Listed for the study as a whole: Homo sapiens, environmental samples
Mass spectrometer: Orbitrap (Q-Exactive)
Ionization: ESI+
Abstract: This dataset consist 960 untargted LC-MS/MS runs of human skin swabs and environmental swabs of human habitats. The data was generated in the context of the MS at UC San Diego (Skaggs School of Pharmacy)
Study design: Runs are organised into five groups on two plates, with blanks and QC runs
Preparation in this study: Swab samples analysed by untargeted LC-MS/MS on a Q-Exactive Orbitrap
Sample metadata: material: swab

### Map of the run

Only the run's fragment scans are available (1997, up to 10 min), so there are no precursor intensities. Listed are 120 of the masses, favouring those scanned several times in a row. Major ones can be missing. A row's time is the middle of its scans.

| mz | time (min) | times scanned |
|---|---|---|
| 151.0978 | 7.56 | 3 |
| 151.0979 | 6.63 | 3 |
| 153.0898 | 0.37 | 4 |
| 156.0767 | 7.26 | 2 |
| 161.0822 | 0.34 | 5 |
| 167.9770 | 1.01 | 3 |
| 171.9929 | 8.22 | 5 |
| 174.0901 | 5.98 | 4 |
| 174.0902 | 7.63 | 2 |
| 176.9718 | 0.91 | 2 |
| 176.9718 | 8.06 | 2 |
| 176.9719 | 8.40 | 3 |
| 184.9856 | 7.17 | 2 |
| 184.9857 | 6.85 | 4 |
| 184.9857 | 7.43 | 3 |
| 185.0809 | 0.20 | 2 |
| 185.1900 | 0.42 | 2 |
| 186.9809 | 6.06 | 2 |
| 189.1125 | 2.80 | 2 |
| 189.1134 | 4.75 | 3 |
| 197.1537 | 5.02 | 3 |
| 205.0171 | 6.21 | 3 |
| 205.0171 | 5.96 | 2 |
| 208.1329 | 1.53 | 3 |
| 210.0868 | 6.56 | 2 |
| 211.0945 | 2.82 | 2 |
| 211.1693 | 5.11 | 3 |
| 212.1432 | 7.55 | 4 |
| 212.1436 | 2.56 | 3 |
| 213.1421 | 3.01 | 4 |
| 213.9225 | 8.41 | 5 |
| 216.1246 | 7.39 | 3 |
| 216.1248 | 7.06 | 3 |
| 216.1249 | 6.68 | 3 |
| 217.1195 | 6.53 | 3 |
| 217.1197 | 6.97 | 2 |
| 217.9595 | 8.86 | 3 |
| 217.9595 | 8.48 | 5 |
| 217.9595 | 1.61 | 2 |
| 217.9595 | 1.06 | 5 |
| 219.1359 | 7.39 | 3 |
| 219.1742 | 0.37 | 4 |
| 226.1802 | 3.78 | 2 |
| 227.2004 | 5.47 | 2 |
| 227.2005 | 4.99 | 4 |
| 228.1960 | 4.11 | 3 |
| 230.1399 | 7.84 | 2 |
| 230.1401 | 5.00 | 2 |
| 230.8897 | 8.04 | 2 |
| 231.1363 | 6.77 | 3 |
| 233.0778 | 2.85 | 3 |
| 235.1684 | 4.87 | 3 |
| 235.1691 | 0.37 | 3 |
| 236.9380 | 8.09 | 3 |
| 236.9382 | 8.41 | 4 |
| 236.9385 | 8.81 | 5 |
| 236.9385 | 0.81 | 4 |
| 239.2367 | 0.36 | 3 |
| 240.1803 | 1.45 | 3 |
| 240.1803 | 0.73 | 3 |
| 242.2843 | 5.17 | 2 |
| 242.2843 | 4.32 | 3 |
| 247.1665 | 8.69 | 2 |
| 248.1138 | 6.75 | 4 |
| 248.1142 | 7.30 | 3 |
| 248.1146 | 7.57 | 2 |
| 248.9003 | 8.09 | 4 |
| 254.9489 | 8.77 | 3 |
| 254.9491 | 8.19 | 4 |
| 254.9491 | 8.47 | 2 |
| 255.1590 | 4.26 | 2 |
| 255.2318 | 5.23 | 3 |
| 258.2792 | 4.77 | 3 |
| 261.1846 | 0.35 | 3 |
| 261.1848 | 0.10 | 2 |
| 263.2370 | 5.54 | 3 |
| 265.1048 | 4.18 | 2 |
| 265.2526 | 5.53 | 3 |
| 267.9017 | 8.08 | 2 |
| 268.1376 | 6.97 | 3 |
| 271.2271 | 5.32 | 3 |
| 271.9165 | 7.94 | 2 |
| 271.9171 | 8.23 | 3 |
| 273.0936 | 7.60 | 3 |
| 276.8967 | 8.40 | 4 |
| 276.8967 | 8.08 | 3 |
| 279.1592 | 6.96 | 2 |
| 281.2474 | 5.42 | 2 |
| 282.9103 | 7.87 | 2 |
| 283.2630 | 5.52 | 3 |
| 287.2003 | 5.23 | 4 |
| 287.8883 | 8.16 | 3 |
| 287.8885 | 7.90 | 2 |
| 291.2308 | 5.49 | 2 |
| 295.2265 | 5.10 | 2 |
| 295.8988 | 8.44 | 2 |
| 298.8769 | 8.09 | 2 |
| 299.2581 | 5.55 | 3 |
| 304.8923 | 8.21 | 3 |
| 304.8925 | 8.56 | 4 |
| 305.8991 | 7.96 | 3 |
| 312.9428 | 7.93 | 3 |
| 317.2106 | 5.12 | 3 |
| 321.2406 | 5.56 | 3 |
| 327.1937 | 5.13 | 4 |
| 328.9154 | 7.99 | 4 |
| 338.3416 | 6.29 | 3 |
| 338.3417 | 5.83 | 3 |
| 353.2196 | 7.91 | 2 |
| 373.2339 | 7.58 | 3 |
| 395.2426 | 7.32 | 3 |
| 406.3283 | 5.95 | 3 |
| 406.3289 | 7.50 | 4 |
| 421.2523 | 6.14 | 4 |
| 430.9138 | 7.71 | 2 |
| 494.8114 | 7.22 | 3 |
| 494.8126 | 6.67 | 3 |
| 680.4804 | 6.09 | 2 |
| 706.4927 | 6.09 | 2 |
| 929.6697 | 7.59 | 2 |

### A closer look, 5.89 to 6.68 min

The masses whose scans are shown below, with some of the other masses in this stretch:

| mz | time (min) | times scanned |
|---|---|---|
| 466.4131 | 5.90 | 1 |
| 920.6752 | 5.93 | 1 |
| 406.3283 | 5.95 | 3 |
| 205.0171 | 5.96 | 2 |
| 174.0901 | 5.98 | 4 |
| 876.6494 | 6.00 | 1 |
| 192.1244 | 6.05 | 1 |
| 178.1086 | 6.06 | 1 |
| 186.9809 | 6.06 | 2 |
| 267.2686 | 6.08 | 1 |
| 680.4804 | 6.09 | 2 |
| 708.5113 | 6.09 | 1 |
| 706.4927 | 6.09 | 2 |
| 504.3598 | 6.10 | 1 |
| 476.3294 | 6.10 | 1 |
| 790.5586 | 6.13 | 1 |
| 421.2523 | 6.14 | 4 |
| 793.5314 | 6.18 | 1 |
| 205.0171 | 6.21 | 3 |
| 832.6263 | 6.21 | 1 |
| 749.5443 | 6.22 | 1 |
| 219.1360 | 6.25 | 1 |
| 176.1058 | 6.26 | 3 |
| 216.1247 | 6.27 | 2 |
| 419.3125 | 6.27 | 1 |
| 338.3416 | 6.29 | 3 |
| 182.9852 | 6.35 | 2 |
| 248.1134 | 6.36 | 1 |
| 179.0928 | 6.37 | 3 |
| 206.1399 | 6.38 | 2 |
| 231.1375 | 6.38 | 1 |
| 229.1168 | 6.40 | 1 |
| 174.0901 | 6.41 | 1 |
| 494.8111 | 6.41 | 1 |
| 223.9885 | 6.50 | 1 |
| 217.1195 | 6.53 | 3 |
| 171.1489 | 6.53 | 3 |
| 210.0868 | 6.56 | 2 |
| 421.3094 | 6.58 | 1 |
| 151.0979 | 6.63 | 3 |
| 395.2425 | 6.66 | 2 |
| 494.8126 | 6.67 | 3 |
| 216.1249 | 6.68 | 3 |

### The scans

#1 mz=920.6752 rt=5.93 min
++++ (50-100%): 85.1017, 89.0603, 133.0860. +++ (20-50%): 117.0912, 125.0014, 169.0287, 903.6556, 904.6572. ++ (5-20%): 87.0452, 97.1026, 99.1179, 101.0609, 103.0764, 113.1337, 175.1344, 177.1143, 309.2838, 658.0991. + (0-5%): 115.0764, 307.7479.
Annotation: Ion formula probably C46H96NO16+. What was isolated is the M+2 isotope of that ion.

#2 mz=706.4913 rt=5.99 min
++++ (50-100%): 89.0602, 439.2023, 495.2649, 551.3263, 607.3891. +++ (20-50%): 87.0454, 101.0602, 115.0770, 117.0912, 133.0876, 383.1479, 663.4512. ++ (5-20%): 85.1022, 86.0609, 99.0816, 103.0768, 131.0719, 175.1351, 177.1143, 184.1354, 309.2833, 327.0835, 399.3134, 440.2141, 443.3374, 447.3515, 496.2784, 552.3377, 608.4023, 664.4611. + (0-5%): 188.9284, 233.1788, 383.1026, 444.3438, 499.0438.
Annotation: Small ions: 101.0602 C5H9O2+, 99.0816 C6H11O+, 89.0602 C4H9O2+, 86.0609 C4H8NO+, 85.1022 C6H13+. No formula scored well. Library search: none.

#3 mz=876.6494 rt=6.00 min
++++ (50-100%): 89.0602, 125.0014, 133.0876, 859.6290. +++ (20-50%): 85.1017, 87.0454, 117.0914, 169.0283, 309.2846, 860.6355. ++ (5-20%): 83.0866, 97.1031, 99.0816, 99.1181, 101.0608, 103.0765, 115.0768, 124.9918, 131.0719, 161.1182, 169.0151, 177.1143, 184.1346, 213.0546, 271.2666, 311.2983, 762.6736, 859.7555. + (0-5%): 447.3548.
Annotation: Ion formula probably C44H92NO15+. What was isolated is the M+2 isotope of that ion.

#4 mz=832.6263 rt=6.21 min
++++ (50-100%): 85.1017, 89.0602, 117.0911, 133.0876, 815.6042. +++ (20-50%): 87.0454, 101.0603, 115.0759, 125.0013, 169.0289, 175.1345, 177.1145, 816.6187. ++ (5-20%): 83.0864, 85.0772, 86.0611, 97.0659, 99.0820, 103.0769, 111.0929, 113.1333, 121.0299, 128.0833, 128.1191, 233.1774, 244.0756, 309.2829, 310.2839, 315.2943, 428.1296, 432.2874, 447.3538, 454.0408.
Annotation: Ion formula probably C42H88NO14+. What was isolated is the M+2 isotope of that ion.

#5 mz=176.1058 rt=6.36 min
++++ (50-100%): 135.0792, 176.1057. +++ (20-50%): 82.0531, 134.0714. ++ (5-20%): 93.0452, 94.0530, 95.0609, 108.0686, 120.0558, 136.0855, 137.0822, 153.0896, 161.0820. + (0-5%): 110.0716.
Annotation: Small ions: 134.0714 C7H8N3+, 120.0558 C6H6N3+. No formula scored well. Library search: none.

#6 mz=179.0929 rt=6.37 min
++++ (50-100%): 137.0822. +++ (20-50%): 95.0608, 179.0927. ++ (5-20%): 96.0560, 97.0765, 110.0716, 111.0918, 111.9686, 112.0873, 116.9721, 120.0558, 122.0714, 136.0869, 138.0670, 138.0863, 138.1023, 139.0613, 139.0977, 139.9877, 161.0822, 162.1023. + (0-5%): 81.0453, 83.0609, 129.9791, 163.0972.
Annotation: C8H11N4O+; most likely C8H10N4O as [M+H]+. No structure assigned.
Annotated peaks: 81.0453 C4H5N2+ (loss of C4H6N2O); 83.0609 C4H7N2+ (loss of C4H4N2O); 95.0608 C5H7N2+ (loss of C3H4N2O); 96.0560 C4H6N3+ (loss of C4H5NO); 97.0765 C5H9N2+ (loss of C3H2N2O); 110.0716 C5H8N3+ (loss of C3H3NO); 111.0918 C6H11N2+ (loss of C2N2O); 112.0873 C5H10N3+ (loss of C3HNO); 120.0558 C6H6N3+ (loss of C2H5NO); 122.0714 C6H8N3+ (loss of C2H3NO); 136.0869 C7H10N3+ (loss of HNCO); 137.0822 C6H9N4+ (loss of C2H2O); 138.0670 C6H8N3O+ (loss of C2H3N); 139.0613 C5H7N4O+ (loss of C3H4); 161.0822 C8H9N4+ (loss of H2O); 179.0927 C8H11N4O+ precursor

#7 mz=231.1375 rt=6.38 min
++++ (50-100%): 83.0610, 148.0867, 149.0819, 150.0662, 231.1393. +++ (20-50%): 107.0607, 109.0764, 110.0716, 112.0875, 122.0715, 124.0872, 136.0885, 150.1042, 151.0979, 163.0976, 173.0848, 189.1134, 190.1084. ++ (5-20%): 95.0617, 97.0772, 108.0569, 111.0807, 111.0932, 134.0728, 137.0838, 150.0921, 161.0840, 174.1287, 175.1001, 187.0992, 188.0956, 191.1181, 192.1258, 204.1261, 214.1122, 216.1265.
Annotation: Mass differences fit NH3 to 214.1122. Small ions: 174.1287 C12H16N+, 124.0872 C6H10N3+, 110.0716 C5H8N3+, 109.0764 C6H9N2+, 83.0610 C4H7N2+. No formula scored well. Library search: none.

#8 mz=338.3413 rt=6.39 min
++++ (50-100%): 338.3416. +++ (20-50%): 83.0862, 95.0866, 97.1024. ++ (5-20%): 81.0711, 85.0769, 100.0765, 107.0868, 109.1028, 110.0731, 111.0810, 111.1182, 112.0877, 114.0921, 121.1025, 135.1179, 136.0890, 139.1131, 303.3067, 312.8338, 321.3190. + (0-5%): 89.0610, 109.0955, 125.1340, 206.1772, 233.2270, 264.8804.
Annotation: A weak lead: FA 22:1 amide, C22H43NO, [M+H]+.
Annotated peaks: 81.0711 C6H9+; 83.0862 C6H11+; 95.0866 C7H11+; 97.1024 C7H13+; 100.0765 C5H10NO+; 107.0868 C8H11+; 111.0810 C7H11O+; 111.1182 C8H15+; 114.0921 C6H12NO+; 121.1025 C9H13+; 135.1179 C10H15+; 139.1131 C9H15O+; 303.3067 C22H39+ (loss of H2O + NH3); 338.3416 C22H44NO+ precursor

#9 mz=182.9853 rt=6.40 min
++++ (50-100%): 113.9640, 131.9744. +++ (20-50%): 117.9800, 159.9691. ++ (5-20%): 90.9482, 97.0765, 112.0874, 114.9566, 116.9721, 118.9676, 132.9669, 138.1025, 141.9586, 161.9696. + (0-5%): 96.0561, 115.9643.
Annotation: Likely inorganic or metal-containing ion.

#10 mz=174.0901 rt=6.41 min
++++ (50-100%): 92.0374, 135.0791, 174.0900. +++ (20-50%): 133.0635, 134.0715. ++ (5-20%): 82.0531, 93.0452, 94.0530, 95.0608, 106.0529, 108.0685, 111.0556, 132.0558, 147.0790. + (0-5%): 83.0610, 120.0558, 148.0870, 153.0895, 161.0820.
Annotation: Small ions: 134.0715 C7H8N3+, 132.0558 C7H6N3+. No formula scored well. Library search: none.

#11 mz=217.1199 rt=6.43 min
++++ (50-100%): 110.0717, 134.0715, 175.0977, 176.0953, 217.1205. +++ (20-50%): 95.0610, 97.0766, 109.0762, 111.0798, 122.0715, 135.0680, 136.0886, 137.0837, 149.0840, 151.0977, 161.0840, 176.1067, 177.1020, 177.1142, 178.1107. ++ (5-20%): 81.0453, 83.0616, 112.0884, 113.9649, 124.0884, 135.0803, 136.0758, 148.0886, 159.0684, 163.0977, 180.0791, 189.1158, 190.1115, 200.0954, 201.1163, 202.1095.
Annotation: Ion formula probably C10H13N6+. A better scan would help confirm this.
Annotated peaks: 81.0453 C4H5N2+; 83.0616 C4H7N2+; 95.0610 C5H7N2+; 97.0766 C5H9N2+; 109.0762 C6H9N2+; 110.0717 C5H8N3+; 122.0715 C6H8N3+ (loss of C4H5N3); 134.0715 C7H8N3+ (loss of C3H5N3); 135.0803 C7H9N3+•; 151.0977 C7H11N4+ (loss of C3H2N2); 163.0977 C8H11N4+ (loss of C2H2N2); 175.0977 C9H11N4+ (loss of CH2N2); 176.1067 C9H12N4+•; 177.1020 C8H11N5+•; 217.1205 C10H13N6+ precursor

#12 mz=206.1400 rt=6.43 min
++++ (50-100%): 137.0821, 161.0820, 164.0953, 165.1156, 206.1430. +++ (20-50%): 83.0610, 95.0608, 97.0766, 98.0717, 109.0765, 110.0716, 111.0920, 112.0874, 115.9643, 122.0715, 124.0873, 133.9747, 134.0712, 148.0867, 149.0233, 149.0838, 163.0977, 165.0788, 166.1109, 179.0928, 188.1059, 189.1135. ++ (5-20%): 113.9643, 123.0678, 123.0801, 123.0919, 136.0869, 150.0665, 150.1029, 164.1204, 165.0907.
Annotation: Mass differences fit NH3 to 189.1135, C2H7N to 161.0820. Small ions: 150.1029 C8H12N3+, 148.0867 C8H10N3+, 136.0869 C7H10N3+, 134.0712 C7H8N3+, 124.0873 C6H10N3+, 123.0919 C7H11N2+, 122.0715 C6H8N3+, 112.0874 C5H10N3+, 111.0920 C6H11N2+, 110.0716 C5H8N3+, 109.0765 C6H9N2+, 98.0717 C4H8N3+, 97.0766 C5H9N2+, 95.0608 C5H7N2+, 83.0610 C4H7N2+. No formula scored well. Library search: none.

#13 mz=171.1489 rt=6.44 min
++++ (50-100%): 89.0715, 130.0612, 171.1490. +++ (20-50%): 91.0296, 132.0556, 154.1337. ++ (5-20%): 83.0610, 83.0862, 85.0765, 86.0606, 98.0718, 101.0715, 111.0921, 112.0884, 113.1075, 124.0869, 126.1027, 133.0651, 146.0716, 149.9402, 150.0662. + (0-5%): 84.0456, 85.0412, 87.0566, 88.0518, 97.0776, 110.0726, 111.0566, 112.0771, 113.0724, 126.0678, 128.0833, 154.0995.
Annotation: Ion formula probably C9H19N2O+. This spectrum alone may not be enough to confirm it.

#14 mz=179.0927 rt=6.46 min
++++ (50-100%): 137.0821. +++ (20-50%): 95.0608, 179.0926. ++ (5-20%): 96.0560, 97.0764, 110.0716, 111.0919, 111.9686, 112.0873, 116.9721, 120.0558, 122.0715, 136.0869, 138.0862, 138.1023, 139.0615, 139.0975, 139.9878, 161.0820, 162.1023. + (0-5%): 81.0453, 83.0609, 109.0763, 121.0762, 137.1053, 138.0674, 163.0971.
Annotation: C8H11N4O+; most likely C8H10N4O as [M+H]+. No structure assigned.
Annotated peaks: 81.0453 C4H5N2+ (loss of C4H6N2O); 83.0609 C4H7N2+ (loss of C4H4N2O); 95.0608 C5H7N2+ (loss of C3H4N2O); 96.0560 C4H6N3+ (loss of C4H5NO); 97.0764 C5H9N2+ (loss of C3H2N2O); 109.0763 C6H9N2+ (loss of C2H2N2O); 110.0716 C5H8N3+ (loss of C3H3NO); 111.0919 C6H11N2+ (loss of C2N2O); 112.0873 C5H10N3+ (loss of C3HNO); 120.0558 C6H6N3+ (loss of C2H5NO); 121.0762 C7H9N2+ (loss of CH2N2O); 122.0715 C6H8N3+ (loss of C2H3NO); 136.0869 C7H10N3+ (loss of HNCO); 137.0821 C6H9N4+ (loss of C2H2O); 138.0674 C6H8N3O+ (loss of C2H3N); 139.0615 C5H7N4O+ (loss of C3H4); 161.0820 C8H9N4+ (loss of H2O); 179.0926 C8H11N4O+ precursor

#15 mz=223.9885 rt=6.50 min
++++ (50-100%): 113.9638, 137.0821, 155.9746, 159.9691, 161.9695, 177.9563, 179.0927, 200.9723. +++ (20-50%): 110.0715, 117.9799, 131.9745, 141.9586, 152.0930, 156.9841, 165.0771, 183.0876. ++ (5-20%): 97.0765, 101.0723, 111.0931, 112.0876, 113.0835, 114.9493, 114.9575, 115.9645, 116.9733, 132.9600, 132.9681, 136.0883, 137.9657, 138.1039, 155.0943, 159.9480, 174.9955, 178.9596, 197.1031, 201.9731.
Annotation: Likely inorganic or metal-containing ion.

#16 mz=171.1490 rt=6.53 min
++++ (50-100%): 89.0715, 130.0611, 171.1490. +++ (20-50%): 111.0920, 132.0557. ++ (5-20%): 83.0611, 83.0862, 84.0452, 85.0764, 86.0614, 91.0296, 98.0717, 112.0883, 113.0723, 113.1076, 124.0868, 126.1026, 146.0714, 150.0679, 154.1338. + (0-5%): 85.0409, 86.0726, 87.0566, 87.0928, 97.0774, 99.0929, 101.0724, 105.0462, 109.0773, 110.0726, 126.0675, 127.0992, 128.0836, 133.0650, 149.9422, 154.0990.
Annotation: Ion formula probably C9H19N2O+. A better scan would help confirm this.

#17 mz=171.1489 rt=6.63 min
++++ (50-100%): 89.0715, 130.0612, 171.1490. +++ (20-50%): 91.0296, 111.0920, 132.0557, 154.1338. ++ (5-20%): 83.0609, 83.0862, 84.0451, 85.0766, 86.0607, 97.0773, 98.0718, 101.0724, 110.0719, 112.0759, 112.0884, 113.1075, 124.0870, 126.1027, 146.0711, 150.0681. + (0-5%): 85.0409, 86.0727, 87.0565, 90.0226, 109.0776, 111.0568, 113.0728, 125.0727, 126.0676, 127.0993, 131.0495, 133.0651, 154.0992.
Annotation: Ion formula probably C9H19N2O+. A better scan would help confirm this.

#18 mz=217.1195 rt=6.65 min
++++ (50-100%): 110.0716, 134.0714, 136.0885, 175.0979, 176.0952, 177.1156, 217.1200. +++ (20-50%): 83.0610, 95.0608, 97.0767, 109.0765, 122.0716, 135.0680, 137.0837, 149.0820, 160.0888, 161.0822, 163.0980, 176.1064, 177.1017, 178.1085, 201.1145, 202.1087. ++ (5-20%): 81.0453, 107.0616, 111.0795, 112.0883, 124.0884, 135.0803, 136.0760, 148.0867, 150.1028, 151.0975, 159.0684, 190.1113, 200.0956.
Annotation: Ion formula probably C10H13N6+. A better scan would help confirm this.
Annotated peaks: 81.0453 C4H5N2+; 83.0610 C4H7N2+; 95.0608 C5H7N2+; 97.0767 C5H9N2+; 107.0616 C6H7N2+; 109.0765 C6H9N2+; 110.0716 C5H8N3+; 122.0716 C6H8N3+ (loss of C4H5N3); 134.0714 C7H8N3+ (loss of C3H5N3); 135.0680 C6H7N4+ (loss of C4H6N2); 135.0803 C7H9N3+•; 148.0867 C8H10N3+ (loss of C2H3N3); 149.0820 C7H9N4+ (loss of C3H4N2); 150.1028 C8H12N3+ (loss of C2HN3); 151.0975 C7H11N4+ (loss of C3H2N2); 161.0822 C8H9N4+ (loss of C2H4N2); 163.0980 C8H11N4+ (loss of C2H2N2); 175.0979 C9H11N4+ (loss of CH2N2); 176.1064 C9H12N4+•; 177.1017 C8H11N5+•; 178.1085 C8H12N5+ (loss of C2HN); 217.1200 C10H13N6+ precursor

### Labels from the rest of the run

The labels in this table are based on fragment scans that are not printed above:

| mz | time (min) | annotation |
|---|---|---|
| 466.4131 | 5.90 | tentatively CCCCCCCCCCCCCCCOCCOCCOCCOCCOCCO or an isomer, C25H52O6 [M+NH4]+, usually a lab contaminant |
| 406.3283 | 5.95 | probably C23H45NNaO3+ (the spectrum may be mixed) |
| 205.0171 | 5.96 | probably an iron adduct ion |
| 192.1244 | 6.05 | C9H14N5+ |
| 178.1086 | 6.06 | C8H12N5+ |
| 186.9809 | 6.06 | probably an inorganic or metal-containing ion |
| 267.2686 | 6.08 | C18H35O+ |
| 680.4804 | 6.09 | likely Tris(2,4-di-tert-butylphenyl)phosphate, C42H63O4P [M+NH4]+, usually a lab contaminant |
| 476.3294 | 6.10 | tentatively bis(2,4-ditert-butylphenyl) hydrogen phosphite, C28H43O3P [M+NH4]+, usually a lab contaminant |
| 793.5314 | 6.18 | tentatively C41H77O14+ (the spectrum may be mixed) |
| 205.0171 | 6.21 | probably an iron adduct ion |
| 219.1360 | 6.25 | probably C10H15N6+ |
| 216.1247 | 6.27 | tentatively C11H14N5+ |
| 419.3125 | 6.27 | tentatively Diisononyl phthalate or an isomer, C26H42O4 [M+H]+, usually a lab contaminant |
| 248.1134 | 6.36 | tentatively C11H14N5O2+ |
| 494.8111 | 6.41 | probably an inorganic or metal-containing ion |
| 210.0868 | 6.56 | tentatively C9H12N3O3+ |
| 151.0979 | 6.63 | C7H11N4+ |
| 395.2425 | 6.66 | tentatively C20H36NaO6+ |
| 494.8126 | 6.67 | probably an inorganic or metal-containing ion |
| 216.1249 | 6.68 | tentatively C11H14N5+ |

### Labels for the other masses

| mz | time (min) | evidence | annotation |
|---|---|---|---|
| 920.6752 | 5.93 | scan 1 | perhaps an isotope peak of C46H96NO16+ |
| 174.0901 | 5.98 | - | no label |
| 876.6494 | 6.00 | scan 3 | perhaps an isotope peak of C44H92NO15+ |
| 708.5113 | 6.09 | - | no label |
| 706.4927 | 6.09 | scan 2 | no label |
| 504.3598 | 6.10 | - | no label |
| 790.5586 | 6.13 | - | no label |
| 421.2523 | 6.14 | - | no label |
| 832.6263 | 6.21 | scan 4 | perhaps an isotope peak of C42H88NO14+ |
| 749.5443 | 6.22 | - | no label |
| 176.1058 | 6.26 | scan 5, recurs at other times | no label (perhaps background, or a peak's tail) |
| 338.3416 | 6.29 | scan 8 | tentatively FA 22:1 amide, C22H43NO [M+H]+, usually a lab contaminant |
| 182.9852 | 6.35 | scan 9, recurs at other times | probably an inorganic or metal-containing ion (perhaps background, or a peak's tail) |
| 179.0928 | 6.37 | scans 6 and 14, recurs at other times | probably C8H10N4O [M+H]+ (perhaps background, or a peak's tail) |
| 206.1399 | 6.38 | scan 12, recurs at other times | no label (perhaps background, or a peak's tail) |
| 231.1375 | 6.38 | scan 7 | no label |
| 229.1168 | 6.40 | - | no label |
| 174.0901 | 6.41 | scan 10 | no label |
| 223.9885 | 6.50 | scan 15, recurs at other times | probably an inorganic or metal-containing ion (perhaps background, or a peak's tail) |
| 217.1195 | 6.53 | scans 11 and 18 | tentatively C10H13N6+ |
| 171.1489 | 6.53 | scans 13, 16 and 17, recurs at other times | tentatively C9H19N2O+ (perhaps background, or a peak's tail) |
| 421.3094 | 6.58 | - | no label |